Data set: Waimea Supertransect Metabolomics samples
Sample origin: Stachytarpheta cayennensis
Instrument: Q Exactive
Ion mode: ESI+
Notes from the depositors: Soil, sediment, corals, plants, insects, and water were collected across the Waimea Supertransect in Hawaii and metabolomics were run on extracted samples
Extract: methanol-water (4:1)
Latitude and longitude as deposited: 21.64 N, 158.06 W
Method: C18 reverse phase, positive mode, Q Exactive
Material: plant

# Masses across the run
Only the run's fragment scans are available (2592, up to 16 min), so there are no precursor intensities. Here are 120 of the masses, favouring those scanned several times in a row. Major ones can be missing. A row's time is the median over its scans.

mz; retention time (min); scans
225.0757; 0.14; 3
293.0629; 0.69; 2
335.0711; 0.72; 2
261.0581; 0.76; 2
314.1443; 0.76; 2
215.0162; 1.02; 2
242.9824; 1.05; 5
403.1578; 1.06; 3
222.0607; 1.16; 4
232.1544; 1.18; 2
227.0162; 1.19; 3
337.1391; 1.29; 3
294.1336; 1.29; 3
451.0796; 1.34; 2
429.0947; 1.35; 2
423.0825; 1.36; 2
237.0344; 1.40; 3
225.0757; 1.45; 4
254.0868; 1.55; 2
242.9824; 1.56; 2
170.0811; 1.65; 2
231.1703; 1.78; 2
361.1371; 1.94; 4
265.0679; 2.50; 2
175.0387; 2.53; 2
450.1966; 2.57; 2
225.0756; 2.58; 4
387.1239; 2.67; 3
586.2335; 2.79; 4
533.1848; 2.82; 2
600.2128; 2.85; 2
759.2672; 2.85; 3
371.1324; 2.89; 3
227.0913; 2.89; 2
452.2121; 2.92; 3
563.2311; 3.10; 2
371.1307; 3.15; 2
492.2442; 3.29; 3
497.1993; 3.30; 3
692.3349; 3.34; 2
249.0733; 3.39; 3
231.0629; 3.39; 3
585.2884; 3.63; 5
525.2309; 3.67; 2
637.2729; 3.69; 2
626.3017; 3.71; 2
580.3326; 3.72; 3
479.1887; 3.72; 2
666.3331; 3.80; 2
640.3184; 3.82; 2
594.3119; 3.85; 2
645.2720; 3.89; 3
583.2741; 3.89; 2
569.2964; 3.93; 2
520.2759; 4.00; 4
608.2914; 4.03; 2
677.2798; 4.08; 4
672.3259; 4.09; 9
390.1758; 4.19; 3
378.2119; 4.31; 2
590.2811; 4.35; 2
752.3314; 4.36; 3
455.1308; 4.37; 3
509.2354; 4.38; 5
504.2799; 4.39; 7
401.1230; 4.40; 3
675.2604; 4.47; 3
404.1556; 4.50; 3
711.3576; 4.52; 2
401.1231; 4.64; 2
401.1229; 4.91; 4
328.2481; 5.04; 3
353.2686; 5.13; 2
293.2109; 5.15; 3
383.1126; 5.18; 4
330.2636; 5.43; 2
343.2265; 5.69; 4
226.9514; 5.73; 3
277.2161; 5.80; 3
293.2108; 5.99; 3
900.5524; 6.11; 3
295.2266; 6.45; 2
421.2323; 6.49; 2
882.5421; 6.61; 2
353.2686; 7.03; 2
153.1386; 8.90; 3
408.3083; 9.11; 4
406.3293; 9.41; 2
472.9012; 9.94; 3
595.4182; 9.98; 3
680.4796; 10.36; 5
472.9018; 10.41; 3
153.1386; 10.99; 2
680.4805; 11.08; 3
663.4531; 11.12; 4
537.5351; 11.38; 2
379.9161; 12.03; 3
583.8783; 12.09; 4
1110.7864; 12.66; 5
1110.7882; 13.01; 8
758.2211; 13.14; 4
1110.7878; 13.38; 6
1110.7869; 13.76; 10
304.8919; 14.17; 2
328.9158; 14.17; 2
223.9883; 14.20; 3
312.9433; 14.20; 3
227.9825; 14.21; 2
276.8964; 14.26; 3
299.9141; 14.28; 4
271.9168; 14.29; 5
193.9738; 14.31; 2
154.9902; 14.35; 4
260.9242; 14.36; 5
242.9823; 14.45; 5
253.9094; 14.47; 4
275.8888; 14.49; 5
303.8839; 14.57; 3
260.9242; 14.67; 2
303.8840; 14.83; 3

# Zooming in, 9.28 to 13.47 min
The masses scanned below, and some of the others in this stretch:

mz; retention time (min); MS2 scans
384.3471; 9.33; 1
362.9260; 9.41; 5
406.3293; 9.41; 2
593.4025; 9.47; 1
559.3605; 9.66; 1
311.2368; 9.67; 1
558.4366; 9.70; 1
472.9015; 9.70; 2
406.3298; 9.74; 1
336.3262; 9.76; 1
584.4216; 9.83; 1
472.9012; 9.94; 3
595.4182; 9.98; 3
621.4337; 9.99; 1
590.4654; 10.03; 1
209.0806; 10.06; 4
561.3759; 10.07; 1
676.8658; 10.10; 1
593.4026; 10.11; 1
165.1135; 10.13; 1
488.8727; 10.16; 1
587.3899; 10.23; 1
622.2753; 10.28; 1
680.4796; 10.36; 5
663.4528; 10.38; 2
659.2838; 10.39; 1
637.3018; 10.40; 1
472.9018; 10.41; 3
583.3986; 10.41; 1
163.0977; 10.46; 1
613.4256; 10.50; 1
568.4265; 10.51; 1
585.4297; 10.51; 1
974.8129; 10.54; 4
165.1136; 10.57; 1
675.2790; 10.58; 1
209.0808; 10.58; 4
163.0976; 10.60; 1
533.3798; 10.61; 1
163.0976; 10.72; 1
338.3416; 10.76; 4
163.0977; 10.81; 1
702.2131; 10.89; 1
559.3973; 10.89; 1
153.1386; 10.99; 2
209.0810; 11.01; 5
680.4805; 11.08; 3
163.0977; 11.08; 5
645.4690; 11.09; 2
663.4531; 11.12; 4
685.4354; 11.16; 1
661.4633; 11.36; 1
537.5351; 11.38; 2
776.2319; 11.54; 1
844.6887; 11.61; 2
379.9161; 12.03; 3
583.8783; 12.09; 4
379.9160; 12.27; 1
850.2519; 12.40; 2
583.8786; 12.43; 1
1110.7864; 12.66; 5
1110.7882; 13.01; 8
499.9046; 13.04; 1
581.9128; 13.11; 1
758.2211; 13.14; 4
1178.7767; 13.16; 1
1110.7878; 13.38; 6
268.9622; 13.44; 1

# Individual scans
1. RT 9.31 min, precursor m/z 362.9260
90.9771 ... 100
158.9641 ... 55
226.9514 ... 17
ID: Reads as salt cluster ion.

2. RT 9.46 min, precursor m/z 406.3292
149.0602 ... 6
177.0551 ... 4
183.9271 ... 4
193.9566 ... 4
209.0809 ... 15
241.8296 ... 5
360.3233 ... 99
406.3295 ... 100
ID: Tentative composition C23H45NNaO3+. A better scan would help confirm this.
Chance of each structure for C23H45NO3 [M+Na]+:
Serinolamide A, CCCCCCCCCCCCCC=CCCC(=O)N(C)C(CO)COC, p=16%
11-(dodecanoylamino)undecanoic acid, CCCCCCCCCCCC(=O)NCCCCCCCCCCC(=O)O, p=3%
not listed, p=81%
Fragment ions:
360.3233 = C22H43NNaO+
406.3295 = C23H45NNaO3+ (precursor)

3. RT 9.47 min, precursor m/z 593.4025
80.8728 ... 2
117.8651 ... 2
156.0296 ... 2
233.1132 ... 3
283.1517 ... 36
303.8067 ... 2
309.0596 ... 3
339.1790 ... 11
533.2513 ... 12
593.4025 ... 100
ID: C32H58NaO8+; most likely C32H58O8 as [M+Na]+. No structure assigned.
Fragment ions:
283.1517 = C13H24NaO5+
339.1790 = C16H28NaO6+
593.4025 = C32H58NaO8+ (precursor)

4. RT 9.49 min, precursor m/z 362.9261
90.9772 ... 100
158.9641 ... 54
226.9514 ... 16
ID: Reads as salt cluster ion.

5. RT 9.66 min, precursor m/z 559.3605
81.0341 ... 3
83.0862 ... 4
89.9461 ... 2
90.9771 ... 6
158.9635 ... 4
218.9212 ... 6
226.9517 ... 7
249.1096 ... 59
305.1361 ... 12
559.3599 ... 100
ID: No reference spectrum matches. Formula candidates: C31H52NaO7+, score 0.41. Small ions: 83.0862 C6H11+, 81.0341 C5H5O+.

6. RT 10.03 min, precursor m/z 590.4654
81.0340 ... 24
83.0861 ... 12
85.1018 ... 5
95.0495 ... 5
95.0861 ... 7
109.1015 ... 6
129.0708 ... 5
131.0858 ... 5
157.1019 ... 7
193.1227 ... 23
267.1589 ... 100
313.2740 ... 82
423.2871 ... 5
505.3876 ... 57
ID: Tentative composition C32H64NO8+.
Fragment ions:
81.0340 = C5H5O+
83.0861 = C6H11+
85.1018 = C6H13+
95.0495 = C6H7O+
95.0861 = C7H11+
109.1015 = C8H13+
129.0708 = C10H9+
131.0858 = C10H11+
157.1019 = C12H13+
193.1227 = C12H17O2+
267.1589 = C15H23O4+
313.2740 = C19H37O3+

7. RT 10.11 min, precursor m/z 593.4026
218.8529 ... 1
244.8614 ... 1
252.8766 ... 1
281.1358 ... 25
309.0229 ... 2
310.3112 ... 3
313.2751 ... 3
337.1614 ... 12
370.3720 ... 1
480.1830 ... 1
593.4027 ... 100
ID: Tentative composition C32H58NaO8+. A better scan would help confirm this.
Fragment ions:
281.1358 = C13H22NaO5+
313.2751 = C19H37O3+
593.4027 = C32H58NaO8+ (precursor)

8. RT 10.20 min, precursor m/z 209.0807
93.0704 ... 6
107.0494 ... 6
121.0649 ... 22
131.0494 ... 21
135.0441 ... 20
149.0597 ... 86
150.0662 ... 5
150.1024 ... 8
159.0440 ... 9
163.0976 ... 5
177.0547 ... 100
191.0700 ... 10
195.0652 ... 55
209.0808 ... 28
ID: The ion is C11H13O4+.
Fragment ions:
93.0704 = C7H9+
107.0494 = C7H7O+
121.0649 = C8H9O+
131.0494 = C9H7O+
135.0441 = C8H7O2+
149.0597 = C9H9O2+
159.0440 = C10H7O2+
177.0547 = C10H9O3+
191.0700 = C11H11O3+
195.0652 = C10H11O4+
209.0808 = C11H13O4+ (precursor)

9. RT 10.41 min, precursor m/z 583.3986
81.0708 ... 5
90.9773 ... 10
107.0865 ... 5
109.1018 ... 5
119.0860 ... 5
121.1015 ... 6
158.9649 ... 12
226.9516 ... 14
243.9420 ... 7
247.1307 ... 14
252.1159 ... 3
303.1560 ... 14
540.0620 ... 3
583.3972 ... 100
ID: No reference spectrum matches. Formula: undetermined. Small ions: 121.1015 C9H13+, 119.0860 C9H11+, 109.1018 C8H13+.

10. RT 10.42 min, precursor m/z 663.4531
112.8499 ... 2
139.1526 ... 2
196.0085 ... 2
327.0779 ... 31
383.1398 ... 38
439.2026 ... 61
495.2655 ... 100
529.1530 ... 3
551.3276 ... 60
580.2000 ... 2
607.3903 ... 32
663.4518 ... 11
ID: C42H63O4P, seen as [M+H]+. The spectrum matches Tris(2,4-di-tert-butylphenyl)phosphate, C(C)(C)(C)c1ccc(OP(=O)(Oc2ccc(C(C)(C)C)cc2C(C)(C)C)Oc2ccc(C(C)(C)C)cc2C(C)(C)C)c(C(C)(C)C)c1 (MSI level 2).
Fragment ions:
439.2026 = C26H32O4P+
495.2655 = C30H40O4P+
551.3276 = C34H48O4P+
607.3903 = C38H56O4P+
663.4518 = C42H64O4P+ (precursor)

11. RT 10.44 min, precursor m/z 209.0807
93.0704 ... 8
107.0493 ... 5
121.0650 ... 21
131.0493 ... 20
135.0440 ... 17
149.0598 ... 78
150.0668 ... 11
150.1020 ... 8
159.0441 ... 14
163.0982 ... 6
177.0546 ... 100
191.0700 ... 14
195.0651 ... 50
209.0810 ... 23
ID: The ion is C11H13O4+.
Fragment ions:
93.0704 = C7H9+
107.0493 = C7H7O+
121.0650 = C8H9O+
131.0493 = C9H7O+
135.0440 = C8H7O2+
149.0598 = C9H9O2+
159.0441 = C10H7O2+
177.0546 = C10H9O3+
191.0700 = C11H11O3+
195.0651 = C10H11O4+
209.0810 = C11H13O4+ (precursor)

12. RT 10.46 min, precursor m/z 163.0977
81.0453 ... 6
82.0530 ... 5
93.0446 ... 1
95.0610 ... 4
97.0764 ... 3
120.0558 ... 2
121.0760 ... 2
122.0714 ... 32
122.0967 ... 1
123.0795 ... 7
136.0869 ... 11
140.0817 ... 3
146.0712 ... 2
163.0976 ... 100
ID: The ion is C8H11N4+.
Fragment ions:
81.0453 = C4H5N2+
95.0610 = C5H7N2+
97.0764 = C5H9N2+
120.0558 = C6H6N3+
121.0760 = C7H9N2+
122.0714 = C6H8N3+
123.0795 = C6H9N3+•
136.0869 = C7H10N3+
146.0712 = C8H8N3+
163.0976 = C8H11N4+ (precursor)

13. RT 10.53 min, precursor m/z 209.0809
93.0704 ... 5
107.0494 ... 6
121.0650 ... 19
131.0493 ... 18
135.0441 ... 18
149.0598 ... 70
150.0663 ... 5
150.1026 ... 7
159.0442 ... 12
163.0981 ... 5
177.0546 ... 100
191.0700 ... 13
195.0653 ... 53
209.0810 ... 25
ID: The ion is C11H13O4+.
Fragment ions:
93.0704 = C7H9+
107.0494 = C7H7O+
121.0650 = C8H9O+
131.0493 = C9H7O+
135.0441 = C8H7O2+
149.0598 = C9H9O2+
159.0442 = C10H7O2+
177.0546 = C10H9O3+
191.0700 = C11H11O3+
195.0653 = C10H11O4+
209.0810 = C11H13O4+ (precursor)

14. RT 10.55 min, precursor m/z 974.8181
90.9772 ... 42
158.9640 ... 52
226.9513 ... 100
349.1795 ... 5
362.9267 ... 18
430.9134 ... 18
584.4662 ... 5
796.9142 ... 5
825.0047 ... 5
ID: Reads as salt cluster ion.

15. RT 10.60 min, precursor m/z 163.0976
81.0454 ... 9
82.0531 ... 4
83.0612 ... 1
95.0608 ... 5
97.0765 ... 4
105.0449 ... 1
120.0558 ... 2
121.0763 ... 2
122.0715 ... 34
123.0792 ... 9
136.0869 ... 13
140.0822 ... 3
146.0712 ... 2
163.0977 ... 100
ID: The ion is C8H11N4+.
Fragment ions:
81.0454 = C4H5N2+
95.0608 = C5H7N2+
97.0765 = C5H9N2+
120.0558 = C6H6N3+
121.0763 = C7H9N2+
122.0715 = C6H8N3+
123.0792 = C6H9N3+•
136.0869 = C7H10N3+
146.0712 = C8H8N3+
163.0977 = C8H11N4+ (precursor)

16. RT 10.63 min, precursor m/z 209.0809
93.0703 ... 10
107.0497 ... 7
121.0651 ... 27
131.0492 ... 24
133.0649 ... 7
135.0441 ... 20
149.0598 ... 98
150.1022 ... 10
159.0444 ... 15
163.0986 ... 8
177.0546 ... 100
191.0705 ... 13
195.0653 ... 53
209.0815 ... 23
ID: The ion is C11H13O4+.
Fragment ions:
93.0703 = C7H9+
107.0497 = C7H7O+
121.0651 = C8H9O+
131.0492 = C9H7O+
133.0649 = C9H9O+
135.0441 = C8H7O2+
149.0598 = C9H9O2+
159.0444 = C10H7O2+
177.0546 = C10H9O3+
191.0705 = C11H11O3+
195.0653 = C10H11O4+
209.0815 = C11H13O4+ (precursor)

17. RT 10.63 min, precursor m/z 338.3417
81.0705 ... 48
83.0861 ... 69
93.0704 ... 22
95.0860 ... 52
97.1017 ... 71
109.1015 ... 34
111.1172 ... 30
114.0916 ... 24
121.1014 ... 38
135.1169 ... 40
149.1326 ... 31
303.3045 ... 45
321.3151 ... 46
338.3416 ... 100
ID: The ion is C22H44NO+.
Fragment ions:
81.0705 = C6H9+
83.0861 = C6H11+
93.0704 = C7H9+
95.0860 = C7H11+
97.1017 = C7H13+
109.1015 = C8H13+
111.1172 = C8H15+
114.0916 = C6H12NO+
121.1014 = C9H13+
135.1169 = C10H15+
149.1326 = C11H17+
303.3045 = C22H39+
321.3151 = C22H41O+
338.3416 = C22H44NO+ (precursor)

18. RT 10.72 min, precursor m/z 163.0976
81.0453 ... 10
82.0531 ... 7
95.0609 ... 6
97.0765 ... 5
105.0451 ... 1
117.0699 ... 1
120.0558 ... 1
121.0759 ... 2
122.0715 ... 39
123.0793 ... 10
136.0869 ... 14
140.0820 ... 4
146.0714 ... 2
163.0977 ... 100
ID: The ion is C8H11N4+.
Fragment ions:
81.0453 = C4H5N2+
95.0609 = C5H7N2+
97.0765 = C5H9N2+
121.0759 = C7H9N2+
122.0715 = C6H8N3+
123.0793 = C6H9N3+•
136.0869 = C7H10N3+
146.0714 = C8H8N3+
163.0977 = C8H11N4+ (precursor)

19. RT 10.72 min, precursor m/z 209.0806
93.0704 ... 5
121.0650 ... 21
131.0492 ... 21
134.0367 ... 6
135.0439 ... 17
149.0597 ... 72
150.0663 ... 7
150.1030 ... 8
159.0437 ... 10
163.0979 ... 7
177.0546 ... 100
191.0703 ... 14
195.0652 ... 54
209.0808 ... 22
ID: The ion is C11H13O4+.
Fragment ions:
93.0704 = C7H9+
121.0650 = C8H9O+
131.0492 = C9H7O+
135.0439 = C8H7O2+
149.0597 = C9H9O2+
159.0437 = C10H7O2+
177.0546 = C10H9O3+
191.0703 = C11H11O3+
195.0652 = C10H11O4+
209.0808 = C11H13O4+ (precursor)

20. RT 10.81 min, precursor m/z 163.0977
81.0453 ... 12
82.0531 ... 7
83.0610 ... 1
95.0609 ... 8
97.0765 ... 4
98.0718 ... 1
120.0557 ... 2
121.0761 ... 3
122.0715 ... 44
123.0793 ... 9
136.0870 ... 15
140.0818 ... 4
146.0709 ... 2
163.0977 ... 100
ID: The ion is C8H11N4+.
Fragment ions:
81.0453 = C4H5N2+
95.0609 = C5H7N2+
97.0765 = C5H9N2+
120.0557 = C6H6N3+
121.0761 = C7H9N2+
122.0715 = C6H8N3+
123.0793 = C6H9N3+•
136.0870 = C7H10N3+
146.0709 = C8H8N3+
163.0977 = C8H11N4+ (precursor)

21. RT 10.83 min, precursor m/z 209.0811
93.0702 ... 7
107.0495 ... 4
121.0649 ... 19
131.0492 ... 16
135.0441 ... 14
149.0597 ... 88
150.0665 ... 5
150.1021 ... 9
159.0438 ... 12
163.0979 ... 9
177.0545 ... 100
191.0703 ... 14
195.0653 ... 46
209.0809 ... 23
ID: The ion is C11H13O4+.
Fragment ions:
93.0702 = C7H9+
107.0495 = C7H7O+
121.0649 = C8H9O+
131.0492 = C9H7O+
135.0441 = C8H7O2+
149.0597 = C9H9O2+
159.0438 = C10H7O2+
177.0545 = C10H9O3+
191.0703 = C11H11O3+
195.0653 = C10H11O4+
209.0809 = C11H13O4+ (precursor)

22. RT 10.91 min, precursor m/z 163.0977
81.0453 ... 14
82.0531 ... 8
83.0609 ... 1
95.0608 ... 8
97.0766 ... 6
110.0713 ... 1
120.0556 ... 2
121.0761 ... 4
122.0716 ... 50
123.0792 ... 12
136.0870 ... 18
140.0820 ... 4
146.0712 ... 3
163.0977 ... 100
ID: The ion is C8H11N4+.
Fragment ions:
81.0453 = C4H5N2+
95.0608 = C5H7N2+
97.0766 = C5H9N2+
121.0761 = C7H9N2+
122.0716 = C6H8N3+
123.0792 = C6H9N3+•
136.0870 = C7H10N3+
146.0712 = C8H8N3+
163.0977 = C8H11N4+ (precursor)

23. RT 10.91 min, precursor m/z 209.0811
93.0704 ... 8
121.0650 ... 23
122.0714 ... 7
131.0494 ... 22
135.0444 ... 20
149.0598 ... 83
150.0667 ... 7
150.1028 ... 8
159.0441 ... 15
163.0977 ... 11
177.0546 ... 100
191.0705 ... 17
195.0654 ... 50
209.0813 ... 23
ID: The ion is C11H13O4+.
Fragment ions:
93.0704 = C7H9+
121.0650 = C8H9O+
131.0494 = C9H7O+
135.0444 = C8H7O2+
149.0598 = C9H9O2+
159.0441 = C10H7O2+
177.0546 = C10H9O3+
191.0705 = C11H11O3+
195.0654 = C10H11O4+
209.0813 = C11H13O4+ (precursor)

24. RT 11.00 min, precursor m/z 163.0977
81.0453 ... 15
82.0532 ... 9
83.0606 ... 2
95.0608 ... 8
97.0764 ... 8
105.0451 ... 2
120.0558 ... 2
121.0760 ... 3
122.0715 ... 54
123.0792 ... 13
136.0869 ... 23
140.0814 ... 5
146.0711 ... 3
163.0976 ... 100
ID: The ion is C8H11N4+.
Fragment ions:
81.0453 = C4H5N2+
95.0608 = C5H7N2+
97.0764 = C5H9N2+
120.0558 = C6H6N3+
121.0760 = C7H9N2+
122.0715 = C6H8N3+
123.0792 = C6H9N3+•
136.0869 = C7H10N3+
146.0711 = C8H8N3+
163.0976 = C8H11N4+ (precursor)

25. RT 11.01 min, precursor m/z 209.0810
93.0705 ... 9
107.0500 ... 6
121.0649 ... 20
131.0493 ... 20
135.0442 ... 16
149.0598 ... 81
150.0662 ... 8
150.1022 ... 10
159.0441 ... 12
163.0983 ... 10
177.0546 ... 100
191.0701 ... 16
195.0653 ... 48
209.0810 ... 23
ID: The ion is C11H13O4+.
Fragment ions:
93.0705 = C7H9+
107.0500 = C7H7O+
121.0649 = C8H9O+
131.0493 = C9H7O+
135.0442 = C8H7O2+
149.0598 = C9H9O2+
159.0441 = C10H7O2+
177.0546 = C10H9O3+
191.0701 = C11H11O3+
195.0653 = C10H11O4+
209.0810 = C11H13O4+ (precursor)

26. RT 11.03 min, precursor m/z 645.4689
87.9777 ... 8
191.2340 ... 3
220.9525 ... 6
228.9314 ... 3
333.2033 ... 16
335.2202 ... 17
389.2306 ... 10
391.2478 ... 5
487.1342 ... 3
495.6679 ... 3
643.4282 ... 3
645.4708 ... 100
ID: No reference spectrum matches. Formula candidates: C37H66NaO7+, score 0.08.

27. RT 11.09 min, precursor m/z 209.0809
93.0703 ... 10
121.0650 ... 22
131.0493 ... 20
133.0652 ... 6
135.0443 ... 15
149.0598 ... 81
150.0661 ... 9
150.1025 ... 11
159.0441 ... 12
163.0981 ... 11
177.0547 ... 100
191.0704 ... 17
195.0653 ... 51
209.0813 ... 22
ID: The ion is C11H13O4+.
Fragment ions:
93.0703 = C7H9+
121.0650 = C8H9O+
131.0493 = C9H7O+
133.0652 = C9H9O+
135.0443 = C8H7O2+
149.0598 = C9H9O2+
159.0441 = C10H7O2+
177.0547 = C10H9O3+
191.0704 = C11H11O3+
195.0653 = C10H11O4+
209.0813 = C11H13O4+ (precursor)

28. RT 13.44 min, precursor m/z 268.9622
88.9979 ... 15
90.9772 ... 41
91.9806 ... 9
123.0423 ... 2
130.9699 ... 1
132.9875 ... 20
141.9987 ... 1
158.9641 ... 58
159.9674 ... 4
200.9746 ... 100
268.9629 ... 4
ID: Reads as inorganic or metal-containing ion.

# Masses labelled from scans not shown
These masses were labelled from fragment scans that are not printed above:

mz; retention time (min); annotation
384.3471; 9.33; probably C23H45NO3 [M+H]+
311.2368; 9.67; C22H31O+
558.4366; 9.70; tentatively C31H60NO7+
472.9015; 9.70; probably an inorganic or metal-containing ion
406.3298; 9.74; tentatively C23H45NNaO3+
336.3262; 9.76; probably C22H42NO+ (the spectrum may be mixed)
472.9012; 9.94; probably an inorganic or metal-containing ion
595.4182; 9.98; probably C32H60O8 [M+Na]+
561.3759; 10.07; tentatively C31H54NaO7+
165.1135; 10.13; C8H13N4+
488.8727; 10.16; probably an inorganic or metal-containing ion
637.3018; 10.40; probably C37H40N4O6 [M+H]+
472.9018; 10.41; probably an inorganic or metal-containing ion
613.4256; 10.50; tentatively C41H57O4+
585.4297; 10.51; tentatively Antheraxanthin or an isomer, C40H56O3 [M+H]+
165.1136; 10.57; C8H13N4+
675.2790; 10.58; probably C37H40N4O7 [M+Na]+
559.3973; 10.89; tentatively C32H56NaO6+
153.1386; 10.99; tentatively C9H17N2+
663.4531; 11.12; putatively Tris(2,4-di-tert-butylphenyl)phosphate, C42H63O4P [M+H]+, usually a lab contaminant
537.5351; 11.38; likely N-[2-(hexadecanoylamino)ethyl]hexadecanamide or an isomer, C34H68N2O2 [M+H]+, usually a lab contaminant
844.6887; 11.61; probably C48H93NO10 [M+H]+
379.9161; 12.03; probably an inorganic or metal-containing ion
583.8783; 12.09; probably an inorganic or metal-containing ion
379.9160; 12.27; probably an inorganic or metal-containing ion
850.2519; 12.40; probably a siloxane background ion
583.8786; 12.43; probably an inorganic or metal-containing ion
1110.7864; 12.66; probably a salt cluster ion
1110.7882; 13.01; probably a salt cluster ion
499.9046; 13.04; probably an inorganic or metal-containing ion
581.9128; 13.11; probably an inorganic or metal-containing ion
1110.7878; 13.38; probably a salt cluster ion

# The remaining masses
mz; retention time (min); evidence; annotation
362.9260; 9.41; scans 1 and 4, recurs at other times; probably a salt cluster ion (perhaps background, or a peak's tail)
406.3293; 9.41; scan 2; tentatively C23H45NNaO3+
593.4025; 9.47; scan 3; probably C32H58O8 [M+Na]+
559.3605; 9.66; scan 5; unassigned
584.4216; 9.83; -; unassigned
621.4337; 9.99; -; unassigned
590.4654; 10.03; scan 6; tentatively C32H64NO8+
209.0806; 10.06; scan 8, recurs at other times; C11H13O4+ (perhaps background, or a peak's tail)
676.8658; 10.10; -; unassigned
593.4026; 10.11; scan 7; tentatively C32H58NaO8+
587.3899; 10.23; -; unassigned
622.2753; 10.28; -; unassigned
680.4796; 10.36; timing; probably [M+NH4]+ of the molecule that gives 663.4528 (putatively Tris(2,4-di-tert-butylphenyl)phosphate), usually a lab contaminant
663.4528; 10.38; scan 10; putatively Tris(2,4-di-tert-butylphenyl)phosphate, C42H63O4P [M+H]+, usually a lab contaminant
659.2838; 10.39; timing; probably [M+Na]+ of the molecule that gives 637.3018 (C37H40N4O6)
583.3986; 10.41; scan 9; unassigned
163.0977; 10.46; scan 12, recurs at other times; C8H11N4+ (perhaps background, or a peak's tail)
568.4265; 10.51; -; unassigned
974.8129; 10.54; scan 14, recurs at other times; probably a salt cluster ion (perhaps background, or a peak's tail)
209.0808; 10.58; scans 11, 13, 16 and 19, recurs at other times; C11H13O4+ (perhaps background, or a peak's tail)
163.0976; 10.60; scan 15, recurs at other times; C8H11N4+ (perhaps background, or a peak's tail)
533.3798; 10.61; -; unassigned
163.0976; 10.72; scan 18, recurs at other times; C8H11N4+ (perhaps background, or a peak's tail)
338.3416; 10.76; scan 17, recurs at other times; C22H44NO+ (perhaps background, or a peak's tail)
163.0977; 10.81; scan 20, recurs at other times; C8H11N4+ (perhaps background, or a peak's tail)
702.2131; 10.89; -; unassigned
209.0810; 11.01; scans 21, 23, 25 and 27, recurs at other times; C11H13O4+ (perhaps background, or a peak's tail)
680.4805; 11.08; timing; probably [M+NH4]+ of the molecule that gives 663.4531 (putatively Tris(2,4-di-tert-butylphenyl)phosphate), usually a lab contaminant
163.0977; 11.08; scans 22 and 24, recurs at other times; C8H11N4+ (perhaps background, or a peak's tail)
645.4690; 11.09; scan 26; unassigned
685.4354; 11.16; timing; probably [M+Na]+ of the molecule that gives 663.4531 (putatively Tris(2,4-di-tert-butylphenyl)phosphate), usually a lab contaminant
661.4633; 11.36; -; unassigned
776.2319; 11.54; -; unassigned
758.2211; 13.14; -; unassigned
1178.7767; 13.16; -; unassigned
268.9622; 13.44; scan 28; probably an inorganic or metal-containing ion

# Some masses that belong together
- At 10.38 min, 2 masses probably come from one molecule, putatively Tris(2,4-di-tert-butylphenyl)phosphate (C42H63O4P), usually a lab contaminant: 663.4528 [M+H]+ and 680.4796 [M+NH4]+.
- At 10.40 min, 2 masses probably come from one molecule, C37H40N4O6: 637.3018 [M+H]+ and 659.2838 [M+Na]+.
- At 11.12 min, 3 masses probably come from one molecule, putatively Tris(2,4-di-tert-butylphenyl)phosphate (C42H63O4P), usually a lab contaminant: 663.4531 [M+H]+, 685.4354 [M+Na]+ and 680.4805 [M+NH4]+.